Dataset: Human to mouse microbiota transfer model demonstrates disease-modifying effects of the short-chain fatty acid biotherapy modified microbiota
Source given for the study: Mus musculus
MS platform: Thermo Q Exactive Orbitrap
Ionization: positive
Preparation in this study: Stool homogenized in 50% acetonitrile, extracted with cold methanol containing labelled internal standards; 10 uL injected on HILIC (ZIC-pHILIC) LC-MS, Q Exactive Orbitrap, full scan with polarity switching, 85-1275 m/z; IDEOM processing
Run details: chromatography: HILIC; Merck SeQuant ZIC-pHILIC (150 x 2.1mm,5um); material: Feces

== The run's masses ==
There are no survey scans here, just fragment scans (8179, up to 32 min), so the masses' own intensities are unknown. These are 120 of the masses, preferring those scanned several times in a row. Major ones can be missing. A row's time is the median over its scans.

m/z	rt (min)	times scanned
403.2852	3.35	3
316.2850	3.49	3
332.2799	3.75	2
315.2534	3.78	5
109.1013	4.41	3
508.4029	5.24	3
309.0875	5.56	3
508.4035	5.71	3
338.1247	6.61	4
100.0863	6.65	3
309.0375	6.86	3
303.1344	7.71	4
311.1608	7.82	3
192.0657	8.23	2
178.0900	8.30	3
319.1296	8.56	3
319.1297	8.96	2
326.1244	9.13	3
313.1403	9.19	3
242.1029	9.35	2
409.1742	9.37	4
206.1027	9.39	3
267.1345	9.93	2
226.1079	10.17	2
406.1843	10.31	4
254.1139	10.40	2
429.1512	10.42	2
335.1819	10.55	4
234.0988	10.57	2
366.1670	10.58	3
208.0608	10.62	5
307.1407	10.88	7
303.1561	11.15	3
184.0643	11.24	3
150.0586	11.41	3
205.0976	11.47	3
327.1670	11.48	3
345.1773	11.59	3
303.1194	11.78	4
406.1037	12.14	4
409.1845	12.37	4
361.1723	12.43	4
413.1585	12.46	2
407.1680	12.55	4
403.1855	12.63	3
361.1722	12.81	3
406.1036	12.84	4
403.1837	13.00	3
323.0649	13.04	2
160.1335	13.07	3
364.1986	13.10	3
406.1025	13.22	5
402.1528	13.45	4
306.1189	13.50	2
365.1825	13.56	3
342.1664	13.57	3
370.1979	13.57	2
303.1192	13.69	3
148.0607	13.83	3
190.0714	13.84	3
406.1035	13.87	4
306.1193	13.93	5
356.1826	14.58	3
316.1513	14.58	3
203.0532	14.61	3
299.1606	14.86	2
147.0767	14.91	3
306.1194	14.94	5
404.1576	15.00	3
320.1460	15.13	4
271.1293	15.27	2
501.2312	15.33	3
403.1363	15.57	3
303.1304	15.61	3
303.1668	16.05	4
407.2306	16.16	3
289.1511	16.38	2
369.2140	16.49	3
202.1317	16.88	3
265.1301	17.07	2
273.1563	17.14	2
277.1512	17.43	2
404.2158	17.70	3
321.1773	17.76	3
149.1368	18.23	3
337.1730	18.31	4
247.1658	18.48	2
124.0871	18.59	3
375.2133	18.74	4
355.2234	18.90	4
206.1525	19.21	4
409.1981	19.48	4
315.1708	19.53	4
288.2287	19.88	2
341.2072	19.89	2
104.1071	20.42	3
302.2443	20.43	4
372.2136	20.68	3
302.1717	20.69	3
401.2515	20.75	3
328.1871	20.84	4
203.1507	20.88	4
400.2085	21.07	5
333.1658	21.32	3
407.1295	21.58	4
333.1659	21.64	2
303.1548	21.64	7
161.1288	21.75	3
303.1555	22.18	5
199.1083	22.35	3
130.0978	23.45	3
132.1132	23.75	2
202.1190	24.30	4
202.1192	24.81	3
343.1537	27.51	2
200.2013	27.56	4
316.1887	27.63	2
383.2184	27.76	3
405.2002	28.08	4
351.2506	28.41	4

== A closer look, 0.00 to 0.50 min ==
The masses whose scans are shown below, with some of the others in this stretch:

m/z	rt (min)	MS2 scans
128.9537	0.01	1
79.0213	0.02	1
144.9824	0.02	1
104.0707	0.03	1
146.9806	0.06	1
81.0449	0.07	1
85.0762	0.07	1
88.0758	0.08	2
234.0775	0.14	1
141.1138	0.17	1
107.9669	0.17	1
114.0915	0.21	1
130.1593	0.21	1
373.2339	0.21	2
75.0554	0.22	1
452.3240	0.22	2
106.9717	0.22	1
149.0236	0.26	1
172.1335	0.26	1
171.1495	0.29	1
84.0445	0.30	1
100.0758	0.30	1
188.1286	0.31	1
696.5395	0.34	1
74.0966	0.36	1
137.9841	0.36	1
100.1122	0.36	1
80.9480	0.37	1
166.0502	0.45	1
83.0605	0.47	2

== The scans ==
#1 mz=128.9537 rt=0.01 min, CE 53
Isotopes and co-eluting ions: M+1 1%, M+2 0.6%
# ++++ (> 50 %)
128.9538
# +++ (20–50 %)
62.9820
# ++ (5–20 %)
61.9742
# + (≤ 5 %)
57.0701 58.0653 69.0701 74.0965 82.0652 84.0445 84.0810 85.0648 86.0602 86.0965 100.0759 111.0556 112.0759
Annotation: Not annotated.

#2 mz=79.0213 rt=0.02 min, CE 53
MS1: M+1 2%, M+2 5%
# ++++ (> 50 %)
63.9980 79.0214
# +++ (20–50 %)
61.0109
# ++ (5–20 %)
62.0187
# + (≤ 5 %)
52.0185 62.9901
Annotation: Mass differences fit H2O to 61.0109. [M+H]+ of C2H6OS: Dimethyl sulfoxide, C[S+](C)[O-].
Chance of each structure for C2H6OS [M+H]+:
  Dimethyl sulfoxide, C[S+](C)[O-], p=90%
  none of these, p=10%

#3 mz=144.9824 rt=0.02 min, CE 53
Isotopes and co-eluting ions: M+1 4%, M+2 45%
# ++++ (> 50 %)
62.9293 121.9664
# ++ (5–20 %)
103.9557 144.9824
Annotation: Reads as inorganic or metal-containing ion.

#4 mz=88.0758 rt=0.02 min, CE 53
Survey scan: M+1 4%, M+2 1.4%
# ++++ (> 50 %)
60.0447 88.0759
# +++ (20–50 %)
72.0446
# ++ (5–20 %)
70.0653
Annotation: Mass differences fit H2O to 70.0653, C2H4 to 60.0447. Best ion formula, uncertain: C4H10NO+. The call may need more than this one scan.
Chance of each structure for C4H9NO [M+H]+:
  Butyramide, CCCC(N)=O, p=11%
  Dimethylacetamide, CC(=O)N(C)C, p=9%
  Isobutyramide, CC(C)C(N)=O, p=4%
  3-aminobut-3-en-1-ol, C=C(N)CCO, p=4%
  none of these, p=72%

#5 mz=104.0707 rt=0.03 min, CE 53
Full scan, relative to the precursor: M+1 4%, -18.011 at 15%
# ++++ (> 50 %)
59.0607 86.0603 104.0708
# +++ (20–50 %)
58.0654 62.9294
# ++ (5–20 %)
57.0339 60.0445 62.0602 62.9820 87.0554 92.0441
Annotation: Mass differences fit H2O to 86.0603, CH2O2 to 58.0654. Peaks explained: 86.0603 C4H8NO+, 60.0445 C2H6NO+, 58.0654 C3H8N+, 57.0339 C3H5O+. Ion C4H10NO2+, likely [M+H]+ of C4H9NO2; structure open.

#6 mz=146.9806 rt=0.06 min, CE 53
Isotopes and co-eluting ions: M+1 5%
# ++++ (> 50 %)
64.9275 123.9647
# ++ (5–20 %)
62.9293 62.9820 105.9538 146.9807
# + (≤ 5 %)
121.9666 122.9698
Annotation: Reads as inorganic or metal-containing ion.

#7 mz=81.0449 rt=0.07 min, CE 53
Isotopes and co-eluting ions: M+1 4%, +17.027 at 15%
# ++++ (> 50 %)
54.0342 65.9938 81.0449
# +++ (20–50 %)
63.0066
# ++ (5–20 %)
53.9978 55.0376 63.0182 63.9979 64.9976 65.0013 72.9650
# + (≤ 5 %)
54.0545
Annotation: Mass differences fit HCN to 54.0342. Ion C4H5N2+, likely [M+H]+ of C4H4N2; structure open.

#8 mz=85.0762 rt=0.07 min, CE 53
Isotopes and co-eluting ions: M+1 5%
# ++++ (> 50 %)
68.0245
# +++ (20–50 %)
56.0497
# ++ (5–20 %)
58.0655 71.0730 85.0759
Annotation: Mass differences fit HCN to 58.0655. Fragments: 58.0655 C3H8N+, 56.0497 C3H6N+. Ion C4H9N2+, likely [M+H]+ of C4H8N2; structure open.

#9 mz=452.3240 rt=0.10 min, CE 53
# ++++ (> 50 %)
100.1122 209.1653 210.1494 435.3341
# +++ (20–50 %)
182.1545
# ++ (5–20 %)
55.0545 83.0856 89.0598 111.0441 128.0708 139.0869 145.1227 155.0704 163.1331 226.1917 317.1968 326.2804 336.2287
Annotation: By mass alone: 111.0441 C6H7O2+, 100.1122 C6H14N+, 89.0598 C4H9O2+, 83.0856 C6H11+, 55.0545 C4H7+. Ranked ion formulas (unconfirmed): C23H42N5O4+, score 0.36.

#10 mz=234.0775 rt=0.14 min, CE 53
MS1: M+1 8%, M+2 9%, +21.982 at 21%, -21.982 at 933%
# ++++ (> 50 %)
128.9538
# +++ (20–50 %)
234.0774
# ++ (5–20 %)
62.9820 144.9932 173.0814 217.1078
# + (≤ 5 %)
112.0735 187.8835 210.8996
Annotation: Best ion formula, uncertain: C7H17NNaO4S+. Some main peaks are unassigned, so the spectrum may be mixed.

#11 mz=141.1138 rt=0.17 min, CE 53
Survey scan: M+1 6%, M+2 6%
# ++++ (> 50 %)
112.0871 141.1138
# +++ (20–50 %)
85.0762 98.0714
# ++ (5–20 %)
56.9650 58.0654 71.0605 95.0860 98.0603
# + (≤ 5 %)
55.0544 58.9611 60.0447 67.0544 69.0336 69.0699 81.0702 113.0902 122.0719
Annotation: [M+H]+ of C6H12N4, probably Methenamine, C1N2CN3CN1CN(C2)C3. Class: Diazinanes.
Chance of each structure for C6H12N4 [M+H]+:
  Methenamine, C1N2CN3CN1CN(C2)C3, p=86%
  none of these, p=14%

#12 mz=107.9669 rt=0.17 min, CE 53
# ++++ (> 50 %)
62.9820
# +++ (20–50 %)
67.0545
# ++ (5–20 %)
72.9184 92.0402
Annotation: Reads as inorganic or metal-containing ion.

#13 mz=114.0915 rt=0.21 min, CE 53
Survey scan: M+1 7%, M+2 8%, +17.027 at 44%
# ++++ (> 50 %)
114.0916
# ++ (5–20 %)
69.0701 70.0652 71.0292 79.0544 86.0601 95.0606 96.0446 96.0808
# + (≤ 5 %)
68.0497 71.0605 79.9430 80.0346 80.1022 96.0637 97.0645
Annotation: Mass differences fit H2O to 96.0808, C2H4 to 86.0601, H2O + NH3 to 79.0544, CH3NO to 69.0701. The ion is C6H12NO+.

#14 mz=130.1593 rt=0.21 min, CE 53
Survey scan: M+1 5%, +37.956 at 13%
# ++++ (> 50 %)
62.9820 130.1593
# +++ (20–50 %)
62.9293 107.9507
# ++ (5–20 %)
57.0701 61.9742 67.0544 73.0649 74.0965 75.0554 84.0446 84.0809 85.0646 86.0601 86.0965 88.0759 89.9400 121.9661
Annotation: Mass differences fit C4H8 to 74.0965. Best ion formula, uncertain: C8H20N+.

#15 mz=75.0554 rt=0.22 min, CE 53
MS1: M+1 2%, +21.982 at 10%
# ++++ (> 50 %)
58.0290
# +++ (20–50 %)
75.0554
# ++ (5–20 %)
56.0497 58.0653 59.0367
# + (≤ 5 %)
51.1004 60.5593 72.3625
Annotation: Mass differences fit NH3 to 58.0290. Ion C2H7N2O+, likely [M+H]+ of C2H6N2O; structure open.
Chance of each structure for C2H6N2O [M+H]+:
  Acethydrazide, CC(=O)NN, p=16%
  Glycinamide, NCC(N)=O, p=5%
  Methylurea, CNC(N)=O, p=4%
  none of these, p=75%

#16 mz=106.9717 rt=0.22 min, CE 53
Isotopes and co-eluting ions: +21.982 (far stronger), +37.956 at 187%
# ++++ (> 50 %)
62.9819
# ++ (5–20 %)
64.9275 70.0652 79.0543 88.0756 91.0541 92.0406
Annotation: Mass differences fit CO2 to 62.9819.

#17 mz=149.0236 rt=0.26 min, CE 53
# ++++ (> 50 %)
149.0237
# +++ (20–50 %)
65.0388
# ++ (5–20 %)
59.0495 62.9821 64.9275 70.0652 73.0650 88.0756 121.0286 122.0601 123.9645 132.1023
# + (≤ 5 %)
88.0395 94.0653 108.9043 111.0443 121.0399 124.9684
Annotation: Mass differences fit CO to 121.0286. By mass alone: 88.0395 C3H6NO2+, 70.0652 C4H8N+. Commonly read as 70.0652 (proline immonium), though other structures fit. The spectrum may be mixed.

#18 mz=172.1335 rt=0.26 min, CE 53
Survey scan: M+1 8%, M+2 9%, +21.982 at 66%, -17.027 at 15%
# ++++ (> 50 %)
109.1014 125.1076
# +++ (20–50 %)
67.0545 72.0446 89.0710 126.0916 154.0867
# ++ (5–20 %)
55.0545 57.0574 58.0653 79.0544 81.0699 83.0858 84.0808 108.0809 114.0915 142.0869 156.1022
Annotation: Mass differences fit C2H6O to 126.0916, C3H9NO2 to 81.0699. Assigned ions: 109.1014 C8H13+, 67.0545 C5H7+. The ion is C9H18NO2+.

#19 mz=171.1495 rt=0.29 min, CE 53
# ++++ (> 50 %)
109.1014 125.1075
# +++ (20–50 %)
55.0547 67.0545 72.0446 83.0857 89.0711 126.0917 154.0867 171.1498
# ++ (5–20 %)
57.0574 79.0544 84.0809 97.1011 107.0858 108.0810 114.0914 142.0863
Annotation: Mass differences fit C2H7N to 126.0917, C2H6O to 125.1075. Peaks explained: 126.0917 C7H12NO+, 125.1075 C7H13N2+, 109.1014 C8H13+, 89.0711 C3H9N2O+, 72.0446 C3H6NO+, 67.0545 C5H7+. Ion C9H19N2O+, likely [M+H]+ of C9H18N2O; structure open. The spectrum may be mixed.

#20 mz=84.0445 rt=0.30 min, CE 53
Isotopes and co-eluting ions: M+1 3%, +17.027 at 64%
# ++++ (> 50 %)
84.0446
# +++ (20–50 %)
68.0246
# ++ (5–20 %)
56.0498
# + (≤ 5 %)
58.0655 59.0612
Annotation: Mass differences fit CO to 56.0498. Best ion formula, uncertain: C4H6NO+.

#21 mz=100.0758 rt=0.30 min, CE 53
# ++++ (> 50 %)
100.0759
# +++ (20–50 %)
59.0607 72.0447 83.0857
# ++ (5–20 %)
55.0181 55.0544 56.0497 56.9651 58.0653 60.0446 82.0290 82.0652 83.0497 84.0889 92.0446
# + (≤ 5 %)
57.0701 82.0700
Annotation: Mass differences fit H2O to 82.0652, C2H4 to 72.0447, CH3NO to 55.0544. Fragments: 83.0497 C5H7O+, 82.0652 C5H8N+, 72.0447 C3H6NO+, 60.0446 C2H6NO+, 58.0653 C3H8N+, 55.0544 C4H7+. Ion C5H10NO+, likely [M+H]+ of C5H9NO; structure open. The spectrum may be mixed.

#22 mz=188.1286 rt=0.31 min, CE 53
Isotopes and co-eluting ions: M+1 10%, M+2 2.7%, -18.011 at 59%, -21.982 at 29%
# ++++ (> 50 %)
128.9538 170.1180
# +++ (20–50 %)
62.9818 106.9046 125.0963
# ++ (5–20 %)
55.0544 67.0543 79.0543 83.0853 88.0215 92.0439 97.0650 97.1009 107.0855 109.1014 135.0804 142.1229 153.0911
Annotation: Mass differences fit H2O to 170.1180, H2O + NH3 to 153.0911, CH2O2 to 142.1229, C3H9NO2 to 97.0650. The ion is C9H18NO3+.
Chance of each structure for C9H17NO3 [M+H]+:
  9-amino-9-oxononanoic acid, NC(=O)CCCCCCCC(=O)O, p=11%
  none of these, p=89%

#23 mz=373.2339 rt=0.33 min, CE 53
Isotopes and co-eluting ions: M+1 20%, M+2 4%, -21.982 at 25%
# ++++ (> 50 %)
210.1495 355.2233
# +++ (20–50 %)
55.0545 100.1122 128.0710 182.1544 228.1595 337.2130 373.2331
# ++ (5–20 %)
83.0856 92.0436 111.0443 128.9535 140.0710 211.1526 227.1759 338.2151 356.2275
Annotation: Mass differences fit H2O to 355.2233, 2 H2O to 337.2130, C6H10O4 to 227.1759. Tentatively O=C(O)CCCCC(=O)NCCCCCCNC(=O)CCCCC(=O)O or a related isomer (C18H32N2O6, [M+H]+).
Chance of each structure for C18H32N2O6 [M+H]+:
  O=C(O)CCCCC(=O)NCCCCCCNC(=O)CCCCC(=O)O, p=44%
  none of these, p=56%

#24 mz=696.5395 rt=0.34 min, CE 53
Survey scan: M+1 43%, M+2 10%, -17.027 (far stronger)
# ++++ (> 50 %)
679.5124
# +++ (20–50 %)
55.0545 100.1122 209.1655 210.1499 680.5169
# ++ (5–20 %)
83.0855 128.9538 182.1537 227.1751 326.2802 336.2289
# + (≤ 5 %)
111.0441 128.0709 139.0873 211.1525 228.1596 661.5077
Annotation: Mass differences fit NH3 to 679.5124. Assigned product ions: 679.5124 C36H67N6O6+, 210.1499 C12H20NO2+, 209.1655 C12H21N2O+, 100.1122 C6H14N+. Tentatively O=C1CCCCC(=O)NCCCCCCNC(=O)CCCCC(=O)NCCCCCCNC(=O)CCCCC(=O)NCCCCCCN1 or a related isomer (C36H66N6O6, [M+NH4]+).
Chance of each structure for C36H66N6O6 [M+NH4]+:
  O=C1CCCCC(=O)NCCCCCCNC(=O)CCCCC(=O)NCCCCCCNC(=O)CCCCC(=O)NCCCCCCN1, p=36%
  none of these, p=64%

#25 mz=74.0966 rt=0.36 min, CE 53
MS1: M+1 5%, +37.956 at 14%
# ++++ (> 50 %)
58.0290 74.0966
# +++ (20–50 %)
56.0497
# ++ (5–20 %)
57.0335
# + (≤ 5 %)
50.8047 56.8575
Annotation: Best ion formula, uncertain: C4H12N+.

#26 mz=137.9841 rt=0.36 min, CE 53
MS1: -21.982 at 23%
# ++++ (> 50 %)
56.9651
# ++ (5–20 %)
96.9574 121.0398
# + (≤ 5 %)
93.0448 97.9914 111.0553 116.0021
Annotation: Reads as inorganic or metal-containing ion.

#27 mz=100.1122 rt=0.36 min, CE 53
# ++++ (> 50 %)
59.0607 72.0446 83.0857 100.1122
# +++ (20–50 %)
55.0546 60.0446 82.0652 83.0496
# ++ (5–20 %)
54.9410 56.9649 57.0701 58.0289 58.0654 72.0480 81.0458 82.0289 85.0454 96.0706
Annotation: Mass differences fit NH3 to 83.0857, C2H7N to 55.0546. The ion is C6H14N+. Possibly formed in the source. The spectrum may be mixed.

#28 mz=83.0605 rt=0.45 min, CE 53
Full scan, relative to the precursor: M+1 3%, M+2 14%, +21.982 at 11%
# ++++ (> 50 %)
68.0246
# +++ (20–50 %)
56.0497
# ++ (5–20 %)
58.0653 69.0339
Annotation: Mass differences fit HCN to 56.0497. Ion C4H7N2+, likely [M+H]+ of C4H6N2; structure open. Some main peaks are unassigned, so the spectrum may be mixed.

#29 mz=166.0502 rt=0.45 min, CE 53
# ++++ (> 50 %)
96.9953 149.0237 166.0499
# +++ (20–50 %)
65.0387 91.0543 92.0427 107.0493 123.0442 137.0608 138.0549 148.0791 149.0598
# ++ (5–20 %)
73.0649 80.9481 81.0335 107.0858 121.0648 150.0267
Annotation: Mass differences fit NH3 to 149.0237, HNCO to 123.0442. Ion C8H8NO3+, likely [M+H]+ of C8H7NO3; structure open. The spectrum may be mixed.

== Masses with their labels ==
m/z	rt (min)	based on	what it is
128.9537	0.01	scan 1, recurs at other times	unassigned (perhaps background, or a peak's tail)
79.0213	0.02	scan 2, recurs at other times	Dimethyl sulfoxide, C2H6OS [M+H]+, usually a lab contaminant (perhaps background, or a peak's tail)
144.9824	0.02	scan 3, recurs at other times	probably an inorganic or metal-containing ion (perhaps background, or a peak's tail)
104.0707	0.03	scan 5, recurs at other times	probably C4H9NO2 [M+H]+ (perhaps background, or a peak's tail)
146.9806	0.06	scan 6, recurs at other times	probably an inorganic or metal-containing ion (perhaps background, or a peak's tail)
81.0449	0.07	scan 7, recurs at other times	probably C4H4N2 [M+H]+ (perhaps background, or a peak's tail)
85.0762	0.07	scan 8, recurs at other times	probably C4H8N2 [M+H]+ (perhaps background, or a peak's tail)
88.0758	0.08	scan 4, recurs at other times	tentatively C4H10NO+ (perhaps background, or a peak's tail)
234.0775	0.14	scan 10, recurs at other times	tentatively C7H17NNaO4S+ (the spectrum may be mixed) (perhaps background, or a peak's tail)
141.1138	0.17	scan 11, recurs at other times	likely Methenamine, C6H12N4 [M+H]+, usually a lab contaminant (perhaps background, or a peak's tail)
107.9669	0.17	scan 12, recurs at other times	probably an inorganic or metal-containing ion (perhaps background, or a peak's tail)
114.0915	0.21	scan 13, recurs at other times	probably C6H12NO+ (perhaps background, or a peak's tail)
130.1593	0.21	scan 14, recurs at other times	tentatively C8H20N+ (perhaps background, or a peak's tail)
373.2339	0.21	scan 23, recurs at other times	tentatively O=C(O)CCCCC(=O)NCCCCCCNC(=O)CCCCC(=O)O or an isomer, C18H32N2O6 [M+H]+, usually a lab contaminant (perhaps background, or a peak's tail)
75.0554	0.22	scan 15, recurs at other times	probably C2H6N2O [M+H]+ (perhaps background, or a peak's tail)
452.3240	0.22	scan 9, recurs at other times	unassigned (perhaps background, or a peak's tail)
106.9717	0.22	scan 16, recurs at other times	unassigned (perhaps background, or a peak's tail)
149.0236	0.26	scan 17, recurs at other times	unassigned (perhaps background, or a peak's tail)
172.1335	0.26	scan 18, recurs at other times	C9H18NO2+ (perhaps background, or a peak's tail)
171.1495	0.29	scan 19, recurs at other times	probably C9H18N2O [M+H]+ (the spectrum may be mixed) (perhaps background, or a peak's tail)
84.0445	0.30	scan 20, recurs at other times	tentatively C4H6NO+ (perhaps background, or a peak's tail)
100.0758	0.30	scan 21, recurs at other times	probably C5H9NO [M+H]+ (the spectrum may be mixed) (perhaps background, or a peak's tail)
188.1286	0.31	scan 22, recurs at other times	C9H18NO3+ (perhaps background, or a peak's tail)
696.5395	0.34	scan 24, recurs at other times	tentatively O=C1CCCCC(=O)NCCCCCCNC(=O)CCCCC(=O)NCCCCCCNC(=O)CCCCC(=O)NCCCCCCN1 or an isomer, C36H66N6O6 [M+NH4]+, usually a lab contaminant (perhaps background, or a peak's tail)
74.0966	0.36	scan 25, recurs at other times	tentatively C4H12N+ (perhaps background, or a peak's tail)
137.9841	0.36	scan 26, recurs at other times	probably an inorganic or metal-containing ion (perhaps background, or a peak's tail)
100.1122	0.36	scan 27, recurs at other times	probably C6H14N+ (the spectrum may be mixed) (perhaps background, or a peak's tail)
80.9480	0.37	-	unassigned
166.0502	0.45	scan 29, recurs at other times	probably C8H7NO3 [M+H]+ (the spectrum may be mixed) (perhaps background, or a peak's tail)
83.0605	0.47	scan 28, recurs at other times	probably C4H6N2 [M+H]+ (the spectrum may be mixed) (perhaps background, or a peak's tail)